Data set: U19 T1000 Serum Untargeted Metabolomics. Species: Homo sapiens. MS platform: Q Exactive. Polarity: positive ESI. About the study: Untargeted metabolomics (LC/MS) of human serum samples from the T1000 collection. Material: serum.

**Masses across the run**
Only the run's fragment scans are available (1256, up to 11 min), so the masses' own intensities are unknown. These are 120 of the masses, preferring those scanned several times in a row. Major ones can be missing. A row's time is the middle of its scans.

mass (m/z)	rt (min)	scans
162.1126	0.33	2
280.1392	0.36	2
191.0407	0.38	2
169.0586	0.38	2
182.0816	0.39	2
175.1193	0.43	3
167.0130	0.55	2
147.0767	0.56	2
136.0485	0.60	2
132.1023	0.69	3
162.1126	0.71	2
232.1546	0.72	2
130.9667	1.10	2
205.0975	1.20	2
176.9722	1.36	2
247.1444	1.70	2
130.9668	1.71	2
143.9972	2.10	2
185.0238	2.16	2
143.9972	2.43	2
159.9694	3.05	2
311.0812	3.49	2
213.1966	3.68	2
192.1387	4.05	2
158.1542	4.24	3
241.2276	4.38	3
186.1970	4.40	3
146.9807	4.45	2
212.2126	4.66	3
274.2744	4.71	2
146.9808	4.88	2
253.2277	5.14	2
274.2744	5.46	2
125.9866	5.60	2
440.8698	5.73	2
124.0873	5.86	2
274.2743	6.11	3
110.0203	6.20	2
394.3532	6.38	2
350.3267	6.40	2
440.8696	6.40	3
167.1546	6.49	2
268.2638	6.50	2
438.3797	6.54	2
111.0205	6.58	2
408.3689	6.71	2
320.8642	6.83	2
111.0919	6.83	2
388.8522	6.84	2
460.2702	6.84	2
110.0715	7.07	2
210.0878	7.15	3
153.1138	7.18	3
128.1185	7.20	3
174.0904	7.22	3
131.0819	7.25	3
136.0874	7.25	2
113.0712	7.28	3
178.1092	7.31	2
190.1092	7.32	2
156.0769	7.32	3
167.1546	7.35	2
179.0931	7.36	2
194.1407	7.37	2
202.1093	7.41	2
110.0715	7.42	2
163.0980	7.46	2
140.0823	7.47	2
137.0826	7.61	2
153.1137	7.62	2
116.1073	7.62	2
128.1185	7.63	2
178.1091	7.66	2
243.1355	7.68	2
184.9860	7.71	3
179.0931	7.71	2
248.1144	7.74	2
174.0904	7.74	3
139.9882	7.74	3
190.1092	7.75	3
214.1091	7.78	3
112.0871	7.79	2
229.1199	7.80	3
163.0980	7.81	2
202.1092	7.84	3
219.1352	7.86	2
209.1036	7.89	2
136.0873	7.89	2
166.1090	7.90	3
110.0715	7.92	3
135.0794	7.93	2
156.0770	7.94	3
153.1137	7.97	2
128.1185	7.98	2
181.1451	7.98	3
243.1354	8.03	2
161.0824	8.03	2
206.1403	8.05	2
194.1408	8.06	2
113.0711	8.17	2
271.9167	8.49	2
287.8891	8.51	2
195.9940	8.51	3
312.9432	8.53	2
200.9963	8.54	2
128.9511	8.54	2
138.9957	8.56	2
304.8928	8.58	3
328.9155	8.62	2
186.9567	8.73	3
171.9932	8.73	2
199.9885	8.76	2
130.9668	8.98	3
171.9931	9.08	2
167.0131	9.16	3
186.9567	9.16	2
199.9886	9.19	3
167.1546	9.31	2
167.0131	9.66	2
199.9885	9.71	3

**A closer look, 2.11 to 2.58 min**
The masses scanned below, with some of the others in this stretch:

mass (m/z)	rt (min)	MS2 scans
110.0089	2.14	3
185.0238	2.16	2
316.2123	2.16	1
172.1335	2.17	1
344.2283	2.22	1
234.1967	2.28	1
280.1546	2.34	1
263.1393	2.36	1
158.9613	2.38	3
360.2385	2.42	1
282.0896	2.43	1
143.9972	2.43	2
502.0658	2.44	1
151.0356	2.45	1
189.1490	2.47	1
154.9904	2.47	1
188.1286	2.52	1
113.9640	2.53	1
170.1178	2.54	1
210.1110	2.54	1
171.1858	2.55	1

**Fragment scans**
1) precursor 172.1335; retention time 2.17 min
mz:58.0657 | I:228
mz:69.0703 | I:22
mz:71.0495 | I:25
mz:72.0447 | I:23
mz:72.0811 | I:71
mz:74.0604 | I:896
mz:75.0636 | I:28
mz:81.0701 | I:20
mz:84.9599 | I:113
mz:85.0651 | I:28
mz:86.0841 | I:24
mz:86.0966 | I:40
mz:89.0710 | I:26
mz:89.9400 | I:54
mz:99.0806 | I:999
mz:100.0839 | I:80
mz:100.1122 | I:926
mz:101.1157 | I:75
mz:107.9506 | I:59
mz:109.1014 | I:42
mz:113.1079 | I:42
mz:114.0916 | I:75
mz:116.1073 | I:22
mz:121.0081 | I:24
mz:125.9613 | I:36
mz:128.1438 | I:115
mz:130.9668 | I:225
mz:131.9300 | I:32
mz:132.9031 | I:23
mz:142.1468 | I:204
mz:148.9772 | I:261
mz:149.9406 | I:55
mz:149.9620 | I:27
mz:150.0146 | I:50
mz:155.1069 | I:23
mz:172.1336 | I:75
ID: Ion C9H18NO2+, likely [M+H]+ of C9H17NO2; structure open. Estimated probability 0.86.
Peaks: 172.1336 C9H18NO2+ (precursor); 128.1438 C8H18N+ loss of CO2; 114.0916 C6H12NO+ loss of C3H6O; 109.1014 C8H13+ loss of CH5NO2; 100.1122 C6H14N+ loss of C3H4O2; 99.0806 C6H11O+ loss of C3H7NO; 86.0966 C5H12N+ loss of C4H6O2; 74.0604 C3H8NO+ loss of C6H10O; 72.0811 C4H10N+; 58.0657 C3H8N+

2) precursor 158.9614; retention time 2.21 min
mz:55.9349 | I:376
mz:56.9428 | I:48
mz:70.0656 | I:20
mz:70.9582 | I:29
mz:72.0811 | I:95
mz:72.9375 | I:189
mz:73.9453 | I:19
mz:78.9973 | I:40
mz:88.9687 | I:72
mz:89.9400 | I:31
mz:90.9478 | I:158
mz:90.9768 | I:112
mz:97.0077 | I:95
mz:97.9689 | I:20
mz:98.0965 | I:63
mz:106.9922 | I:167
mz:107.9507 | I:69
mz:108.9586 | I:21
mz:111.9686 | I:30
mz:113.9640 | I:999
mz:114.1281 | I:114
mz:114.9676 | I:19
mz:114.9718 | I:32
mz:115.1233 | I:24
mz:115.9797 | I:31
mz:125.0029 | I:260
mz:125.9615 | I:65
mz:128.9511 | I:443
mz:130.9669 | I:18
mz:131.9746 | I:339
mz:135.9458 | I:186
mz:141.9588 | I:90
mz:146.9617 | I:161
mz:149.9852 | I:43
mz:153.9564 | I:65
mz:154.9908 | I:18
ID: Likely salt cluster ion. Estimated probability 0.80.

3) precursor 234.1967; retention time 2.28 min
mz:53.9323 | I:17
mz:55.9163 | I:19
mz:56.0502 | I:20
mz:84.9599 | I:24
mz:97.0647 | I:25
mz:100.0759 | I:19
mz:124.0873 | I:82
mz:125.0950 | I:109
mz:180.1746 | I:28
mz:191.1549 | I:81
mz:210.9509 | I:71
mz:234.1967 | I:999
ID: Ion C14H24N3+, likely [M+H]+ of C14H23N3; structure open. A better scan would help confirm this. Estimated probability 0.75.
Peaks: 234.1967 C14H24N3+ (precursor); 191.1549 C12H19N2+ loss of C2H5N; 180.1746 C12H22N+ loss of C2H2N2; 124.0873 C6H10N3+; 56.0502 C3H6N+

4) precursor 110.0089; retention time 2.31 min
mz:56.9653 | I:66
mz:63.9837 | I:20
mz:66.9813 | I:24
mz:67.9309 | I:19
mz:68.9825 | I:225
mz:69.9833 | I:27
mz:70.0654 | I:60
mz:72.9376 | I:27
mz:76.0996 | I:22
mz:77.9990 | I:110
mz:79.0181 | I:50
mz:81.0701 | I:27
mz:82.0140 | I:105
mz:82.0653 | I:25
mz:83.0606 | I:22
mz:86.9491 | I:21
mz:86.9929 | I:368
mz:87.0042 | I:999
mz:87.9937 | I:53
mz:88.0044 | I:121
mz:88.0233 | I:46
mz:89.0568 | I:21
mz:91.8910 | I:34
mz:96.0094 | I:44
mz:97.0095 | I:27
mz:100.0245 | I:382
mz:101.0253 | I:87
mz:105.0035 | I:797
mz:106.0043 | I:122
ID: Probably not a sample metabolite as such: magnesium adduct ion, MgC3H4NO2+. Estimated probability 0.96.

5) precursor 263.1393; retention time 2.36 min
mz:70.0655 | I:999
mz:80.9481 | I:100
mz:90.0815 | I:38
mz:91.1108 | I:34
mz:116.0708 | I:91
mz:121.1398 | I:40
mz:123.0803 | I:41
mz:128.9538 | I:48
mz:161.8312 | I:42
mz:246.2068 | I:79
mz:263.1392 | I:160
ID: [M+H]+ of C14H18N2O3; probably Prolylyphenylalanine, O=C(O)C(Cc1ccccc1)NC(=O)C1CCCN1 or a near isomer. Estimated probability 0.73. Class: Carboxylic acids and derivatives.
Peaks: 263.1392 C14H19N2O3+ (precursor); 123.0803 C8H11O+; 116.0708 C5H10NO2+; 70.0655 C4H8N+

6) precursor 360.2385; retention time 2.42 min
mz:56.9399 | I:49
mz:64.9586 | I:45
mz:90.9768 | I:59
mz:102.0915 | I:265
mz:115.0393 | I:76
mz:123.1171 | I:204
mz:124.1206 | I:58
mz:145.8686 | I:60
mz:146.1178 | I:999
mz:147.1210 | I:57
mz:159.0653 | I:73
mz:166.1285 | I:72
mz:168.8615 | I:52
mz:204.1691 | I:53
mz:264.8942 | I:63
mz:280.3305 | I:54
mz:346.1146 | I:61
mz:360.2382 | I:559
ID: Ion C18H34NO6+, likely [M+H]+ of C18H33NO6; structure open. A better scan would help confirm this. Estimated probability 0.92.
Peaks: 360.2382 C18H34NO6+ (precursor); 159.0653 C7H11O4+; 146.1178 C7H16NO2+; 123.1171 C9H15+; 115.0393 C5H7O3+; 102.0915 C5H12NO+

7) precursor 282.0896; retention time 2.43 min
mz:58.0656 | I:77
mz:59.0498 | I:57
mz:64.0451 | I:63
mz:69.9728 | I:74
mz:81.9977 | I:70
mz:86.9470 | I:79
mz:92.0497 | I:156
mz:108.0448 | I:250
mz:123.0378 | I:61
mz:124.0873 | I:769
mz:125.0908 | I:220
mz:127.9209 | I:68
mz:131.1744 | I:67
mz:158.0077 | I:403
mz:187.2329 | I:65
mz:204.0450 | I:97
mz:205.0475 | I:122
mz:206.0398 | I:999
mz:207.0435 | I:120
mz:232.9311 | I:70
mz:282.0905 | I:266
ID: Low-mass fragments fit 124.0873 C6H10N3+, 108.0448 C6H6NO+, 92.0497 C6H6N+, 58.0656 C3H8N+. Formula: undetermined. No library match.

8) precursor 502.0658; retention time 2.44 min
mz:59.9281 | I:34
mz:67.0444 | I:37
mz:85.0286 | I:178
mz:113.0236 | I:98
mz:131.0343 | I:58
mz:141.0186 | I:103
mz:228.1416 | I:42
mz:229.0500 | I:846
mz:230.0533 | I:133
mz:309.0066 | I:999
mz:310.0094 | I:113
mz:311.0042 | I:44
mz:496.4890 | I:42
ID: Tentative composition C19H20NO13S+. Estimated probability 0.79.
Peaks: 311.0042 C12H7O10+; 309.0066 C13H9O7S+; 229.0500 C13H9O4+; 141.0186 C6H5O4+; 131.0343 C5H7O4+; 113.0236 C5H5O3+; 85.0286 C4H5O2+

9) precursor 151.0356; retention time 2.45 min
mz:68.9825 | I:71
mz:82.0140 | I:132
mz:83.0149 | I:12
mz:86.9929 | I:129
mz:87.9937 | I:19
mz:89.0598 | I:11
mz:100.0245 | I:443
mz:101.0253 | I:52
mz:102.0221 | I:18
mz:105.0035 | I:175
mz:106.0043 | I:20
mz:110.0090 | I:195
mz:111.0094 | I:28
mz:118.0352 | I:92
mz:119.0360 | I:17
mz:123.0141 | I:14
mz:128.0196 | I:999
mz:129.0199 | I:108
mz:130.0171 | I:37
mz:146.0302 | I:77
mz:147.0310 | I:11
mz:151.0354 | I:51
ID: Probably not a sample metabolite as such: magnesium adduct ion, MgC5H7N2O2+. Estimated probability 0.79.

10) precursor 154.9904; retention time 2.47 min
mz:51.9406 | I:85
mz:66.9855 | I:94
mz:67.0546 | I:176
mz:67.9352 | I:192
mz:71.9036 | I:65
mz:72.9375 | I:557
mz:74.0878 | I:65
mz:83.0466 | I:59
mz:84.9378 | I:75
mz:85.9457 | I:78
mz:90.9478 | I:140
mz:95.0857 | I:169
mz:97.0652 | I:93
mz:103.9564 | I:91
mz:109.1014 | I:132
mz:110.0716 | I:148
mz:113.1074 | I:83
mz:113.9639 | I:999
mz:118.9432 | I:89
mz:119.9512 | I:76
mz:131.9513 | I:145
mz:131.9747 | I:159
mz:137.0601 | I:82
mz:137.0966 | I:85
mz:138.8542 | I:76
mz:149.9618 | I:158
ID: Probably not a sample metabolite as such: iron adduct ion, FeC4H7N2O+. Estimated probability 0.94.

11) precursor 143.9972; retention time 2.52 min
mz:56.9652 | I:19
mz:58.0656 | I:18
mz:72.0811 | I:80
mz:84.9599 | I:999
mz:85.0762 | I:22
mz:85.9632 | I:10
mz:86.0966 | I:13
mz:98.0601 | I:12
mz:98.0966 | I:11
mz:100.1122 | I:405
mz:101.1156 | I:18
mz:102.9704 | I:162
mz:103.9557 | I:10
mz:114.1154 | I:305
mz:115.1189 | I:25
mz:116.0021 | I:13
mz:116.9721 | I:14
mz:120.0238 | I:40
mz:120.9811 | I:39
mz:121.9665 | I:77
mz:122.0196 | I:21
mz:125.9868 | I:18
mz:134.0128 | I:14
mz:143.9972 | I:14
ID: Formula: undetermined. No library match.

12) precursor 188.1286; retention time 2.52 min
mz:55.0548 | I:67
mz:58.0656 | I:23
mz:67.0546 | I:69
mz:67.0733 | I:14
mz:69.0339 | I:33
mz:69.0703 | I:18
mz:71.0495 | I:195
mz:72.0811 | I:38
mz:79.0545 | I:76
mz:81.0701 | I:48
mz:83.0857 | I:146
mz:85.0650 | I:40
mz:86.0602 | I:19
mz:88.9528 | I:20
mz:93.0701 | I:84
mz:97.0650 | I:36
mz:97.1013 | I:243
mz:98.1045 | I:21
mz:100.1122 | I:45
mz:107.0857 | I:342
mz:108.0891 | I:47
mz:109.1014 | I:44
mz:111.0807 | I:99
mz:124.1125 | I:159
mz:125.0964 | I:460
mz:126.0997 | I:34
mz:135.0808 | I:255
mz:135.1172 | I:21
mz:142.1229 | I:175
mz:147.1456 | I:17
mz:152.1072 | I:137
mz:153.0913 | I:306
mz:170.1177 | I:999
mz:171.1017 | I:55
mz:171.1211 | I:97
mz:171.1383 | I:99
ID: Tentatively 9-amino-9-oxononanoic acid, NC(=O)CCCCCCCC(=O)O (C9H17NO3, [M+H]+). Estimated probability 0.51. Class: Fatty Acyls.
Possible structures for C9H17NO3 [M+H]+ (probability): 9-amino-9-oxononanoic acid, NC(=O)CCCCCCCC(=O)O 0.51; 8-amino-7-oxononanoic acid, CC(N)C(=O)CCCCCC(=O)O 0.07; 8-amino-2-methyl-8-oxooctanoic acid, CC(CCCCCC(N)=O)C(=O)O 0.05; not listed 0.37
Peaks: 171.1017 C9H15O3+ loss of NH3; 170.1177 C9H16NO2+ loss of H2O; 153.0913 C9H13O2+ loss of H2O + NH3; 152.1072 C9H14NO+ loss of 2 H2O; 142.1229 C8H16NO+ loss of CH2O2; 135.0808 C9H11O+ loss of 2 H2O + NH3; 125.0964 C8H13O+ loss of CH5NO2; 124.1125 C8H14N+ loss of CH2O2 + H2O; 111.0807 C7H11O+ loss of C2H7NO2; 109.1014 C8H13+ loss of CH5NO3; 107.0857 C8H11+; 100.1122 C6H14N+ loss of C3H4O3; 97.1013 C7H13+ loss of C2H5NO3; 93.0701 C7H9+; 85.0650 C5H9O+; 83.0857 C6H11+; 81.0701 C6H9+; 79.0545 C6H7+; 71.0495 C4H7O+; 67.0546 C5H7+; 55.0548 C4H7+

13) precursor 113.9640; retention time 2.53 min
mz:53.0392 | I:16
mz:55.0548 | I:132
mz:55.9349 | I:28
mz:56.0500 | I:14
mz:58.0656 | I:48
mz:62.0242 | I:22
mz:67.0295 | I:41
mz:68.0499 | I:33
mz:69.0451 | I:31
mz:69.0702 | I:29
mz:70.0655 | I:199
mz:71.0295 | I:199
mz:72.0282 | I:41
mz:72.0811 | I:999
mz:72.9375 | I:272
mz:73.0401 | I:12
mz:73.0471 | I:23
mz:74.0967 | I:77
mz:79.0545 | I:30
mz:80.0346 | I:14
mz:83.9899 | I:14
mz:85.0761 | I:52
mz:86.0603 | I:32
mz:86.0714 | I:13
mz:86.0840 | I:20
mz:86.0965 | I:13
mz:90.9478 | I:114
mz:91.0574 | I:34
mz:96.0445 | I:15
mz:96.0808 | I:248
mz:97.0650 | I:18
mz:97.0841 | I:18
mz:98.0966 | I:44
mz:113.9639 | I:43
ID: Formula: undetermined. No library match.

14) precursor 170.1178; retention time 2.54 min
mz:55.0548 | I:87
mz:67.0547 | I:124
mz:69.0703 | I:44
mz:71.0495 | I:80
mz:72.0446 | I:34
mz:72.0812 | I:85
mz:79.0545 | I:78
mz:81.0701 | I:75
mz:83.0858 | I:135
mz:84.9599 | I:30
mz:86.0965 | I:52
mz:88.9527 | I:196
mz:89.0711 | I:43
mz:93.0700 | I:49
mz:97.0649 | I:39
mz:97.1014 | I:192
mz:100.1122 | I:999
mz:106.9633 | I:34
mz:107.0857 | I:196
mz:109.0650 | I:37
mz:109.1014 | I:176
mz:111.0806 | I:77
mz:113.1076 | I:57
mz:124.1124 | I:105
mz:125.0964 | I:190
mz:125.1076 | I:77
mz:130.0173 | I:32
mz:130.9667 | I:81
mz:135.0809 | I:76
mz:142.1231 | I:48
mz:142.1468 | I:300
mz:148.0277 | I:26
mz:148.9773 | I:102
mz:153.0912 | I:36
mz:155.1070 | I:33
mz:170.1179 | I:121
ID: Appears at about the same time as scan 12, and the two masses fit one molecule, C9H17NO3, as [M+H]+ there and [M+H-H2O]+ here. The ion is then C9H16NO2+.
Peaks: 170.1179 C9H16NO2+ (precursor); 142.1231 C8H16NO+ loss of CO; 135.0809 C9H11O+ loss of H2O + NH3; 125.0964 C8H13O+ loss of CH3NO; 124.1124 C8H14N+ loss of CH2O2; 111.0806 C7H11O+ loss of C2H5NO; 109.1014 C8H13+ loss of CH3NO2; 107.0857 C8H11+ loss of CH5NO2; 100.1122 C6H14N+ loss of C3H2O2; 97.1014 C7H13+ loss of C2H3NO2; 93.0700 C7H9+ loss of C2H7NO2; 86.0965 C5H12N+ loss of C4H4O2; 83.0858 C6H11+ loss of C3H5NO2; 81.0701 C6H9+ loss of C3H7NO2; 79.0545 C6H7+ loss of C3H9NO2; 72.0812 C4H10N+ loss of C5H6O2; 71.0495 C4H7O+ loss of C5H9NO; 69.0703 C5H9+; 67.0547 C5H7+; 55.0548 C4H7+

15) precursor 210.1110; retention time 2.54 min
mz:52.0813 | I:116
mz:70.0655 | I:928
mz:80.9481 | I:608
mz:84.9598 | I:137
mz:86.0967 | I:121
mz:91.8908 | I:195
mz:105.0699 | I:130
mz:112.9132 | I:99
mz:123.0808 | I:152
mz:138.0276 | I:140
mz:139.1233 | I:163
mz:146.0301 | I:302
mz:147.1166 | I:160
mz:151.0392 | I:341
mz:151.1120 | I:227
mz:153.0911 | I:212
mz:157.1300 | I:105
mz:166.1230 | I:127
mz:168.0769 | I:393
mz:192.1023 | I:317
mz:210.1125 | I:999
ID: Elutes with scan 12, and together they fit one molecule, C9H17NO3, as [M+H]+ there and [M+Na]+ here. From this scan alone: Low-mass fragments fit 168.0769 C7H10N3O2+, 166.1230 C10H16NO+, 151.1120 C10H15O+, 147.1166 C11H15+, 123.0808 C8H11O+, 105.0699 C8H9+, 86.0967 C5H12N+, 70.0655 C4H8N+. Formula: undetermined. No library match.

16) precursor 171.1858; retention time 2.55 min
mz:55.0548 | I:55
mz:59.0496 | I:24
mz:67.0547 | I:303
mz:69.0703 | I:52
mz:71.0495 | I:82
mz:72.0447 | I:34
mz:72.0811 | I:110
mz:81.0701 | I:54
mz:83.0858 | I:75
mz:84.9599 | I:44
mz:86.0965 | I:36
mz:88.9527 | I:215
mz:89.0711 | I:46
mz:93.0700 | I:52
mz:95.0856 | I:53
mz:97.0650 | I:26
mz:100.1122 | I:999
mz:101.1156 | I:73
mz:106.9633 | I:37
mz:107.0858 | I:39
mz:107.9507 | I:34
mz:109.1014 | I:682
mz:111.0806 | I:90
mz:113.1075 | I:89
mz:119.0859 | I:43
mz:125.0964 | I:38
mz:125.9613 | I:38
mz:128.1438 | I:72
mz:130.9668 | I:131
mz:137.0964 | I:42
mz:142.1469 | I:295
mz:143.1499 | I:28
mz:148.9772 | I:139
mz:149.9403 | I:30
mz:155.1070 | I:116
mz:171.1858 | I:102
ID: Ion C10H23N2+, likely [M+H]+ of C10H22N2; structure open. Estimated probability 0.86.
Peaks: 171.1858 C10H23N2+ (precursor); 128.1438 C8H18N+ loss of C2H5N; 113.1075 C6H13N2+ loss of C4H10; 100.1122 C6H14N+ loss of C4H9N; 93.0700 C7H9+; 83.0858 C6H11+ loss of C4H12N2; 81.0701 C6H9+; 72.0811 C4H10N+ loss of C6H13N; 69.0703 C5H9+; 67.0547 C5H7+; 55.0548 C4H7+

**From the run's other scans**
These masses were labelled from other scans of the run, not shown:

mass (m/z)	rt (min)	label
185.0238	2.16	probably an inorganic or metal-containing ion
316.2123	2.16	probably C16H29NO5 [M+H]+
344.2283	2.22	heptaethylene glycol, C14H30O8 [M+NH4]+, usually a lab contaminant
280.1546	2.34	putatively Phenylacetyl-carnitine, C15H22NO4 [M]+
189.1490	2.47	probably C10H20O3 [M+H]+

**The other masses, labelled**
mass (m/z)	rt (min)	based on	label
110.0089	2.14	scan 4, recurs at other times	probably a magnesium adduct ion (perhaps background, or a peak's tail)
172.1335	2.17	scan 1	probably C9H17NO2 [M+H]+
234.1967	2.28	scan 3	probably C14H23N3 [M+H]+
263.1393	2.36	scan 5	likely Prolylyphenylalanine or an isomer, C14H18N2O3 [M+H]+
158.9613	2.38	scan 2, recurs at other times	probably a salt cluster ion (perhaps background, or a peak's tail)
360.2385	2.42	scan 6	probably C18H33NO6 [M+H]+
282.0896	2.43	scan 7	not assigned
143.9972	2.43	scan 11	not assigned
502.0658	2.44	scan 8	tentatively C19H20NO13S+
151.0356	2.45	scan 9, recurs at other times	probably a magnesium adduct ion (perhaps background, or a peak's tail)
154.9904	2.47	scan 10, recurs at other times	probably an iron adduct ion (perhaps background, or a peak's tail)
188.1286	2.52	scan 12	tentatively 9-amino-9-oxononanoic acid, C9H17NO3 [M+H]+
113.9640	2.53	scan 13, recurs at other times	not assigned (perhaps background, or a peak's tail)
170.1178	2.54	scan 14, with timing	probably [M+H-H2O]+ of the molecule that gives 188.1286 (tentatively 9-amino-9-oxononanoic acid)
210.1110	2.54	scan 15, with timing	probably [M+Na]+ of the molecule that gives 188.1286 (tentatively 9-amino-9-oxononanoic acid)
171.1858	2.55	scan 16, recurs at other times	probably C10H22N2 [M+H]+ (perhaps background, or a peak's tail)

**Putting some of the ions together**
- At 2.52 min, 3 masses probably come from one molecule, tentatively 9-amino-9-oxononanoic acid (C9H17NO3): 188.1286 [M+H]+, 210.1110 [M+Na]+ and 170.1178 [M+H-H2O]+.